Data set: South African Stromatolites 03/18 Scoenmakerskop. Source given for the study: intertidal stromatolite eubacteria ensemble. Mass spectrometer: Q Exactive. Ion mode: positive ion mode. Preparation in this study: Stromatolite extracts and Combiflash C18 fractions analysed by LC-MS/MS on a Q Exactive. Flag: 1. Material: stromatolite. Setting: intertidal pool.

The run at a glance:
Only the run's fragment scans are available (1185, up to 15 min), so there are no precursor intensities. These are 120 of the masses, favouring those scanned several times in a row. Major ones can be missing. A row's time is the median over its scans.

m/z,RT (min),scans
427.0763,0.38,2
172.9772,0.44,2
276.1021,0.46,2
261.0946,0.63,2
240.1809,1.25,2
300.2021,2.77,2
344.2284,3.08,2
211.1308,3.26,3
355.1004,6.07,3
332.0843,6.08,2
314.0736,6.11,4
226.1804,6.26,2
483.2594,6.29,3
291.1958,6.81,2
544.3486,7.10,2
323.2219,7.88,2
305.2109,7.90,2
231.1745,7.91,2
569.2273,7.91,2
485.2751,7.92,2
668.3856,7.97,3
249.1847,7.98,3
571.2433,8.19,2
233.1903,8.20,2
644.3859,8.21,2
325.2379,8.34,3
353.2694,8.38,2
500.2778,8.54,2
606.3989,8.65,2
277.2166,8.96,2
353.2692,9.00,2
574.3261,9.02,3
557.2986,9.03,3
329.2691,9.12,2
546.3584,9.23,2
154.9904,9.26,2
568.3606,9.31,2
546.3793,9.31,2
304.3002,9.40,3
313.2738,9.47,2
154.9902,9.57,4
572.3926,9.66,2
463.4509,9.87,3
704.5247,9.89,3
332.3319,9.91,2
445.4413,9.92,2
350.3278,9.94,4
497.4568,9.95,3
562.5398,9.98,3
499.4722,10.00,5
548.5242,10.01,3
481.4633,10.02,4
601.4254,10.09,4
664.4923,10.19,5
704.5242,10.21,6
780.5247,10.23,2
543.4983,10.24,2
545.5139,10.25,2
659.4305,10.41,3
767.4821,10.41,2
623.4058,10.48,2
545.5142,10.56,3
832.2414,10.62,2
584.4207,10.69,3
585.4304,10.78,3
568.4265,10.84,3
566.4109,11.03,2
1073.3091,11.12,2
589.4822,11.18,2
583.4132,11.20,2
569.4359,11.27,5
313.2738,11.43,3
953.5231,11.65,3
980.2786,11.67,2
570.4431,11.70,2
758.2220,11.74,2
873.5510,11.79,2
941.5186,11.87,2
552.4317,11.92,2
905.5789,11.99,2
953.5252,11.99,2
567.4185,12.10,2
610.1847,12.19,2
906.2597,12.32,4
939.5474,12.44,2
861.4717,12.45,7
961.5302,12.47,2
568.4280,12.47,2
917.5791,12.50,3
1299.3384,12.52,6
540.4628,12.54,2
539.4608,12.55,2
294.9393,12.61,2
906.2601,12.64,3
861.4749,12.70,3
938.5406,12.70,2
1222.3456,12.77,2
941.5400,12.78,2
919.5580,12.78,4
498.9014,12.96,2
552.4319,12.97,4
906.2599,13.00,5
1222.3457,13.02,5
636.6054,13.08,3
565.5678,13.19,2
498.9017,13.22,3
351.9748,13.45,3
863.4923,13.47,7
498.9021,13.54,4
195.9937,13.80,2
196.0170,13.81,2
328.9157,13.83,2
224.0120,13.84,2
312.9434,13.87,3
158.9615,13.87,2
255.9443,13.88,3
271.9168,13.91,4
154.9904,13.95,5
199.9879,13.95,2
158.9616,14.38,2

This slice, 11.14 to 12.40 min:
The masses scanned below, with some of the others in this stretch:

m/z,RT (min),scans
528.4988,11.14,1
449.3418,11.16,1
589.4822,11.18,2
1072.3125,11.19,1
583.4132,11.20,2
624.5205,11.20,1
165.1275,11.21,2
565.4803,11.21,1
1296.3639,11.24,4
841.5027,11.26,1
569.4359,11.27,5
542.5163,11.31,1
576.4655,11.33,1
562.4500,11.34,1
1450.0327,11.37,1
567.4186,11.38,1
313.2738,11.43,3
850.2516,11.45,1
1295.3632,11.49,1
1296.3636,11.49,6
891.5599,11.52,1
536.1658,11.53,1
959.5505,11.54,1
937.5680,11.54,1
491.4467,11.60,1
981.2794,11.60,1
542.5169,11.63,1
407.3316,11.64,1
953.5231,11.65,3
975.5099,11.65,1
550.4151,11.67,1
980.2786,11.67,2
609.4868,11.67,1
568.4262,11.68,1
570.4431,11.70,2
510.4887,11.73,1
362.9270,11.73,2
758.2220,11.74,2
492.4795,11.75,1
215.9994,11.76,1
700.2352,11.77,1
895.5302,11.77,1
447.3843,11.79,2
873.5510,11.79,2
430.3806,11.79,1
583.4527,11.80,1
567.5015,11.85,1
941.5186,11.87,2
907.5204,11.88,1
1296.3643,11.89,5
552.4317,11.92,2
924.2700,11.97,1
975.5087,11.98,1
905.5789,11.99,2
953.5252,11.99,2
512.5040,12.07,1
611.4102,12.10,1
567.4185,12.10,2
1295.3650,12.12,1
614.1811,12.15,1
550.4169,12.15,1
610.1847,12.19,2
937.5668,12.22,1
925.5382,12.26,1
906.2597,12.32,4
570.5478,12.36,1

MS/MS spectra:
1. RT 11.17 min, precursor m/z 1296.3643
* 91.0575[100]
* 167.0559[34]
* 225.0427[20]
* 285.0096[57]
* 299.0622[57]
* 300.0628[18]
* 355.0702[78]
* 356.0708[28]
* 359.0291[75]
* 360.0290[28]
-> Likely siloxane background ion. (p = 0.95)

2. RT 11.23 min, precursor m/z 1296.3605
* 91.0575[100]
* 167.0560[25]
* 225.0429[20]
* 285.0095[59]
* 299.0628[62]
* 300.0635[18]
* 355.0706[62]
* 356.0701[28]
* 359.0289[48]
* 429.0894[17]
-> Likely siloxane background ion. (p = 0.95)

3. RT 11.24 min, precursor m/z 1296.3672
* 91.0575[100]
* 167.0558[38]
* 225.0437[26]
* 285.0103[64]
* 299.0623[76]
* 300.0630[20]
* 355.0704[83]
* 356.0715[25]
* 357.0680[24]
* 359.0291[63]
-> Likely siloxane background ion. (p = 0.95)

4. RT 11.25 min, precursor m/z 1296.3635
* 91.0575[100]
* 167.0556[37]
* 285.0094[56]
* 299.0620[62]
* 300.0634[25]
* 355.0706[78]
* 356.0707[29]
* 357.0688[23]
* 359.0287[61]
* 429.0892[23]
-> Likely siloxane background ion. (p = 0.95)

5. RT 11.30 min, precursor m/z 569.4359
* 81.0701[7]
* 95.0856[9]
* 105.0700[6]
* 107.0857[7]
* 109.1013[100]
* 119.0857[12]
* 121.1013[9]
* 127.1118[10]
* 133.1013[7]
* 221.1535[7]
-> Ion formula C40H57O2+; adduct and structure open. (p = 1.00). Class: Prenol lipids.
Peak assignments:
  81.0701: C6H9+
  95.0856: C7H11+
  105.0700: C8H9+
  107.0857: C8H11+
  109.1013: C8H13+
  119.0857: C9H11+
  121.1013: C9H13+
  127.1118: C8H15O+
  133.1013: C10H13+
  221.1535: C14H21O2+

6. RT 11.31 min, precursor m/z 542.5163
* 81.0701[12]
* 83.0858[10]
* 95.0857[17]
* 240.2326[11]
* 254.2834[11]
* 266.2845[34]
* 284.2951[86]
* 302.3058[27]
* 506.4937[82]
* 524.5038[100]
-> C33H68NO4+; most likely C33H67NO4 as [M+H]+. No structure assigned. (p = 0.98). Class: Sphingolipids.
Peak assignments:
  81.0701: C6H9+
  83.0858: C6H11+
  95.0857: C7H11+
  240.2326: C15H30NO+
  266.2845: C18H36N+
  284.2951: C18H38NO+
  302.3058: C18H40NO2+
  506.4937: C33H64NO2+ (2 H2O lost)
  524.5038: C33H66NO3+ (H2O lost)

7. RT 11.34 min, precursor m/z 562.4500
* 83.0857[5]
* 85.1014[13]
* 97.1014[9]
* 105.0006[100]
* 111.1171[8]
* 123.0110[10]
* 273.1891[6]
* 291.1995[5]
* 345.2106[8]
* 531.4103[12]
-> C31H64NO5S+; most likely C31H60O5S as [M+NH4]+. No structure assigned. (p = 0.84).
Peak assignments:
  83.0857: C6H11+
  85.1014: C6H13+
  97.1014: C7H13+
  105.0006: C3H5O2S+
  111.1171: C8H15+
  123.0110: C3H7O3S+
  273.1891: C15H29O2S+
  291.1995: C15H31O3S+
  531.4103: C30H59O5S+ (CH5N lost)

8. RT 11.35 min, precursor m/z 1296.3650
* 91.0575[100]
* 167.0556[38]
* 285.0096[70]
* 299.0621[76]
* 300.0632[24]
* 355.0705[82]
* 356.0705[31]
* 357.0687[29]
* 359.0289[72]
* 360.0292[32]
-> Likely siloxane background ion. (p = 0.95)

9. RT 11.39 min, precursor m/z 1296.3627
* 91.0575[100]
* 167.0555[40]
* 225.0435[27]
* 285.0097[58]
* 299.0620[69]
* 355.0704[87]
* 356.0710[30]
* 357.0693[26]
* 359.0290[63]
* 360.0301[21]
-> Likely siloxane background ion. (p = 0.95)

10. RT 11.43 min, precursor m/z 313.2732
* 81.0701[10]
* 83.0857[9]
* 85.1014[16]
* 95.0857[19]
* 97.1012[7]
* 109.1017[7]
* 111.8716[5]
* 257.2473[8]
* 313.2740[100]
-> Likely the lipid MG 16:0 (C19H38O4, [M+H-H2O]+). (p = 0.82).
Peak assignments:
  81.0701: C6H9+
  83.0857: C6H11+
  85.1014: C6H13+
  95.0857: C7H11+
  97.1012: C7H13+
  109.1017: C8H13+
  257.2473: C16H33O2+ (C3H4O lost)
  313.2740: precursor

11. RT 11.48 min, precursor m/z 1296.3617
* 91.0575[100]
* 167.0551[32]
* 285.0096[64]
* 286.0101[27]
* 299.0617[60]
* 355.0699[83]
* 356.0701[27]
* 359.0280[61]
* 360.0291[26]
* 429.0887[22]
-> Likely siloxane background ion. (p = 0.95)

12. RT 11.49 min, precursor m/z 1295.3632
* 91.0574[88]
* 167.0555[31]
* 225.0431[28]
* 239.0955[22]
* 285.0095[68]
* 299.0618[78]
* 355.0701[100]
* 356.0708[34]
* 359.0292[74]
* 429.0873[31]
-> Likely siloxane background ion. (p = 0.95)

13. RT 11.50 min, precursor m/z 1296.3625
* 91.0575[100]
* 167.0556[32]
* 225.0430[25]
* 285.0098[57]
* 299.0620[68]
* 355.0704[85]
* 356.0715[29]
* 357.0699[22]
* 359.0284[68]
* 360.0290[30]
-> Likely siloxane background ion. (p = 0.95)

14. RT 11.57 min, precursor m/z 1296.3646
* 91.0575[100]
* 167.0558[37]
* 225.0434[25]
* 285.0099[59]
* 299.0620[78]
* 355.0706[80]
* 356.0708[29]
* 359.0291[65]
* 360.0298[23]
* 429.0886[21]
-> Likely siloxane background ion. (p = 0.95)

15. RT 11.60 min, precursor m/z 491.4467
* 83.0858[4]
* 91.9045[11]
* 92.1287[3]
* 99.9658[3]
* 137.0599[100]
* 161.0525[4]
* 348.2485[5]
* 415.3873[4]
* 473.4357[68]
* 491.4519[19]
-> Tentative composition C32H59O3+. (p = 0.71).
Candidates for C32H58O3 [M+H]+, with the chance of each:
  isotenuifolide, C=C1OC(=O)C(=CCCCCCCCCCCCCCCCCCCCCCCCCCC)C1O 0.16
  other 0.84
Peak assignments:
  137.0599: C8H9O2+
  473.4357: C32H57O2+ (H2O lost)
  491.4519: precursor

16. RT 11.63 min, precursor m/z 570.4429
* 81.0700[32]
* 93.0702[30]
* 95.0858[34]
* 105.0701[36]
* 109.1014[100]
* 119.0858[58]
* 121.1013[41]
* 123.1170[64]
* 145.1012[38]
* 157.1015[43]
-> Formula candidates: C38H56N3O+, score 0.16. Small ions: 157.1015 C12H13+, 145.1012 C11H13+, 123.1170 C9H15+, 121.1013 C9H13+, 119.0858 C9H11+, 109.1014 C8H13+, 105.0701 C8H9+, 95.0858 C7H11+, 93.0702 C7H9+, 81.0700 C6H9+.

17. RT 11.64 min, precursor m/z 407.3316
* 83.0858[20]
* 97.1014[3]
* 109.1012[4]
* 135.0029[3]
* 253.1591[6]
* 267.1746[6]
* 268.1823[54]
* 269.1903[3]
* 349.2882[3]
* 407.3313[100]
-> Tentative composition C29H43O+. (p = 0.63).
Peak assignments:
  83.0858: C6H11+
  97.1014: C7H13+
  109.1012: C8H13+
  253.1591: C18H21O+ (C11H22 lost)
  267.1746: C19H23O+ (C10H20 lost)
  268.1823: C19H24O+•
  269.1903: C19H25O+ (C10H18 lost)
  349.2882: C26H37+ (C3H6O lost)
  407.3313: precursor

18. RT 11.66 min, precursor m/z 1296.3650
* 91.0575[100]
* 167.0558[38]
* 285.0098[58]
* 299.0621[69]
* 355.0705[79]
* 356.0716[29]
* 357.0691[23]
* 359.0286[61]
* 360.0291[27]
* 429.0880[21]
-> Likely siloxane background ion. (p = 0.95)

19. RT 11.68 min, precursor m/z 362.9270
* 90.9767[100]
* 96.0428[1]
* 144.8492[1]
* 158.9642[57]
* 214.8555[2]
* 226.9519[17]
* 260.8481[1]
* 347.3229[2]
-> Likely salt cluster ion. (p = 0.94)

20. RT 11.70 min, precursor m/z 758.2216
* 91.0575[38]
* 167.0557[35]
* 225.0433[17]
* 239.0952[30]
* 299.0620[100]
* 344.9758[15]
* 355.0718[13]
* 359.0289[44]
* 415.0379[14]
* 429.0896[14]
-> Likely siloxane background ion. (p = 0.95)

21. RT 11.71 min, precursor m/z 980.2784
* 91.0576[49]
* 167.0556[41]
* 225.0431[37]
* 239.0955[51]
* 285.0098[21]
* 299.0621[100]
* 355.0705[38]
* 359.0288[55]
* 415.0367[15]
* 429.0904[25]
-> Likely siloxane background ion. (p = 0.95)

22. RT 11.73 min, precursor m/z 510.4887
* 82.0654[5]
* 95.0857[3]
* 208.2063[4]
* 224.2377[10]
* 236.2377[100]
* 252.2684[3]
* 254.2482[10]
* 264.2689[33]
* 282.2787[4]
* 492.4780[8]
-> Fragments are those of a ceramide. Mass fits Cer 32:1;O2, C32H63NO3, as [M+H]+. Sum composition; the individual chains are not resolved.
Peak assignments:
  82.0654: C5H8N+
  224.2377: C15H30N+
  236.2377: C16H30N+
  254.2482: C16H32NO+
  264.2689: C18H34N+
  492.4780: C32H62NO2+ (H2O lost)

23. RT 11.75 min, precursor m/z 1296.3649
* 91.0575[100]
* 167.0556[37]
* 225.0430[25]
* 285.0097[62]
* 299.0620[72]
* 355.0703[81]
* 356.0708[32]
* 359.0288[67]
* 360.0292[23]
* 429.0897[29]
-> Likely siloxane background ion. (p = 0.95)

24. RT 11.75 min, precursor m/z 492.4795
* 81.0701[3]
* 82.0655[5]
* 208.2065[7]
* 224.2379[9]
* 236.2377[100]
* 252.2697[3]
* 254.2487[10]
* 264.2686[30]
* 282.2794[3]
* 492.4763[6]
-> Comes out with scan 22, and together they fit one molecule, C32H63NO3, as [M+H]+ there and [M+H-H2O]+ here. Cer 32:1;O2, C32H63NO3, [M+H-H2O]+; ceramide by its class-specific fragments. Only the total of carbons and double bonds is known.
Peak assignments:
  82.0655: C5H8N+
  208.2065: C14H26N+
  224.2379: C15H30N+
  236.2377: C16H30N+
  254.2487: C16H32NO+
  264.2686: C18H34N+
  492.4763: precursor

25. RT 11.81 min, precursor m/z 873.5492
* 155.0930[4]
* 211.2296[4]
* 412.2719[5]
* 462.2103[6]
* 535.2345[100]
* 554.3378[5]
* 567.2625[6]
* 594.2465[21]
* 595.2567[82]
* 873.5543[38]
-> C54H73N4O6+; most likely C54H72N4O6 as [M+H]+. No structure assigned. (p = 0.82).
Peak assignments:
  155.0930: C6H11N4O+
  535.2345: C32H31N4O4+
  554.3378: C35H44N3O3+
  594.2465: C34H34N4O6+•
  595.2567: C34H35N4O6+
  873.5543: precursor

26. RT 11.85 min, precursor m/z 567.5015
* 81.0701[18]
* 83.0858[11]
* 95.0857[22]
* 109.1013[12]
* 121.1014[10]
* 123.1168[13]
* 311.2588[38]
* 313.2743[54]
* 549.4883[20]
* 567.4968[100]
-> C35H67O5+; most likely C35H66O5 as [M+H]+. No structure assigned. (p = 0.98).
Peak assignments:
  81.0701: C6H9+
  83.0858: C6H11+
  95.0857: C7H11+
  109.1013: C8H13+
  121.1014: C9H13+
  123.1168: C9H15+
  311.2588: C19H35O3+
  313.2743: C19H37O3+
  549.4883: C35H65O4+ (H2O lost)
  567.4968: precursor

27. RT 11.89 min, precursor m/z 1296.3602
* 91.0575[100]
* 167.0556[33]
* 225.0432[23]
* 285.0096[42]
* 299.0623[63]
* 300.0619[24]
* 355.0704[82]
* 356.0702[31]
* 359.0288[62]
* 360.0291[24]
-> Likely siloxane background ion. (p = 0.95)

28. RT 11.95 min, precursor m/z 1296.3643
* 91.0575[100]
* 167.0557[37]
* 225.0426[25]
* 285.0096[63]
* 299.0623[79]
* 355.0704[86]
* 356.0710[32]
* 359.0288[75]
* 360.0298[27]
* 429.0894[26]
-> Likely siloxane background ion. (p = 0.95)

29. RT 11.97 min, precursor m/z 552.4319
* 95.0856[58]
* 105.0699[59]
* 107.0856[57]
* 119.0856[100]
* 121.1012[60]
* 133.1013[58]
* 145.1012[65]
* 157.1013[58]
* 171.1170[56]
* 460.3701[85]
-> Formula candidates: C38H54N3+, score 0.18. Small ions: 171.1170 C13H15+, 157.1013 C12H13+, 145.1012 C11H13+, 133.1013 C10H13+, 121.1012 C9H13+, 119.0856 C9H11+, 107.0856 C8H11+, 105.0699 C8H9+, 95.0856 C7H11+.

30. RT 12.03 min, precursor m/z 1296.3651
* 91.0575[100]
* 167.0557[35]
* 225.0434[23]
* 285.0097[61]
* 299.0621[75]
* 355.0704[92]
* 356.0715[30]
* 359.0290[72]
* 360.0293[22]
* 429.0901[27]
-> Likely siloxane background ion. (p = 0.95)

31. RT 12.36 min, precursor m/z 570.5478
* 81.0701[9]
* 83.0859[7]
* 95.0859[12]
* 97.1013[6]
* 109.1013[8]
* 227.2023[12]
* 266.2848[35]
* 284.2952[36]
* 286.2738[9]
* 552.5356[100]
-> [M+H]+ of Cer 35:0;O3, C35H71NO4. (p = 0.94).
Peak assignments:
  81.0701: C6H9+
  83.0859: C6H11+
  95.0859: C7H11+
  97.1013: C7H13+
  109.1013: C8H13+
  266.2848: C18H36N+
  284.2952: C18H38NO+
  286.2738: C17H36NO2+
  552.5356: C35H70NO3+ (H2O lost)

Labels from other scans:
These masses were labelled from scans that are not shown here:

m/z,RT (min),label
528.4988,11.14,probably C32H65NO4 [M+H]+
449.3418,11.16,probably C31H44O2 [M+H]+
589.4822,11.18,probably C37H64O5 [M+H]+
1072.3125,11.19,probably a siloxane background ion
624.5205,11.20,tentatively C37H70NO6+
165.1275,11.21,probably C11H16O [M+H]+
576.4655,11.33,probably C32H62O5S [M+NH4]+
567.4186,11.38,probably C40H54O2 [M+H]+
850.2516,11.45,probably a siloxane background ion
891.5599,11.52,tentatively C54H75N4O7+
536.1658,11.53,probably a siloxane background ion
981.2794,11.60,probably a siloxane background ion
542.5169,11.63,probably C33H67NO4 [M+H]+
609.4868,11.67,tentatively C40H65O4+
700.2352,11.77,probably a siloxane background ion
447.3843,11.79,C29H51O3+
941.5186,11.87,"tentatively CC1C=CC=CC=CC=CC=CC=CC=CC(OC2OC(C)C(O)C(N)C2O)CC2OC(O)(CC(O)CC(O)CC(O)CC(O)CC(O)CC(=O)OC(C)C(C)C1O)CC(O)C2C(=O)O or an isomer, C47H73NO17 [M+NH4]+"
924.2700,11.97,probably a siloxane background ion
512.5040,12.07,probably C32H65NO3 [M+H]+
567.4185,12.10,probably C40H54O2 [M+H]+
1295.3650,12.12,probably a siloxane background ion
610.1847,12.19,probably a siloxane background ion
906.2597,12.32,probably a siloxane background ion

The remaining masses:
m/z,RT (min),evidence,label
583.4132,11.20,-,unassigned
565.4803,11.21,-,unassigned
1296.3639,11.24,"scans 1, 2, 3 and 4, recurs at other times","probably a siloxane background ion (perhaps background, or a peak's tail)"
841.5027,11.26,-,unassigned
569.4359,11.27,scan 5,C40H57O2+
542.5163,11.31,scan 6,probably C33H67NO4 [M+H]+
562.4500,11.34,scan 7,probably C31H60O5S [M+NH4]+
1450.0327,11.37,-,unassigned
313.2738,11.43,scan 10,"likely MG 16:0, C19H38O4 [M+H-H2O]+"
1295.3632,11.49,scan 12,probably a siloxane background ion
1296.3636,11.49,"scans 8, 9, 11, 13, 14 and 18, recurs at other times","probably a siloxane background ion (perhaps background, or a peak's tail)"
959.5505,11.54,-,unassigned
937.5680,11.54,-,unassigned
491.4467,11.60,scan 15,tentatively C32H59O3+
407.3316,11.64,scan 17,tentatively C29H43O+
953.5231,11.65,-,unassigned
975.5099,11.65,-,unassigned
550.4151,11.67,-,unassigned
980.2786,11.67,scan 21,probably a siloxane background ion
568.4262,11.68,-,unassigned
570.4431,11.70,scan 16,unassigned
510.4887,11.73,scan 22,"Cer 32:1;O2, C32H63NO3 [M+H]+"
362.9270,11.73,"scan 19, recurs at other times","probably a salt cluster ion (perhaps background, or a peak's tail)"
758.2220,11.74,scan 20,probably a siloxane background ion
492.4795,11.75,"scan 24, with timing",probably [M+H-H2O]+ of the molecule that gives 510.4887 (Cer 32:1;O2)
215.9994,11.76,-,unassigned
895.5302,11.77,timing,probably [M+Na]+ of the molecule that gives 873.5510 (C54H72N4O6)
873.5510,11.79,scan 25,probably C54H72N4O6 [M+H]+
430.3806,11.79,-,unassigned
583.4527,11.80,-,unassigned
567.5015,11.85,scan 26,probably C35H66O5 [M+H]+
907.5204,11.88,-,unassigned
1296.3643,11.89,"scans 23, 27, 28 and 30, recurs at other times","probably a siloxane background ion (perhaps background, or a peak's tail)"
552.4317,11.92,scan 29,unassigned
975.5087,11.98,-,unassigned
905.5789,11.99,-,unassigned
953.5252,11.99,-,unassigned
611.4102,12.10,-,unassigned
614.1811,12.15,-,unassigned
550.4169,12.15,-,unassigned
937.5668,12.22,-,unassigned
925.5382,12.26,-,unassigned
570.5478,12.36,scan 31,"Cer 35:0;O3, C35H71NO4 [M+H]+"

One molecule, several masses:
- At 11.73 min, 2 masses probably come from one molecule, Cer 32:1;O2 (C32H63NO3): 510.4887 [M+H]+ and 492.4795 [M+H-H2O]+.
- At 11.79 min, 2 masses probably come from one molecule, C54H72N4O6: 873.5510 [M+H]+ and 895.5302 [M+Na]+.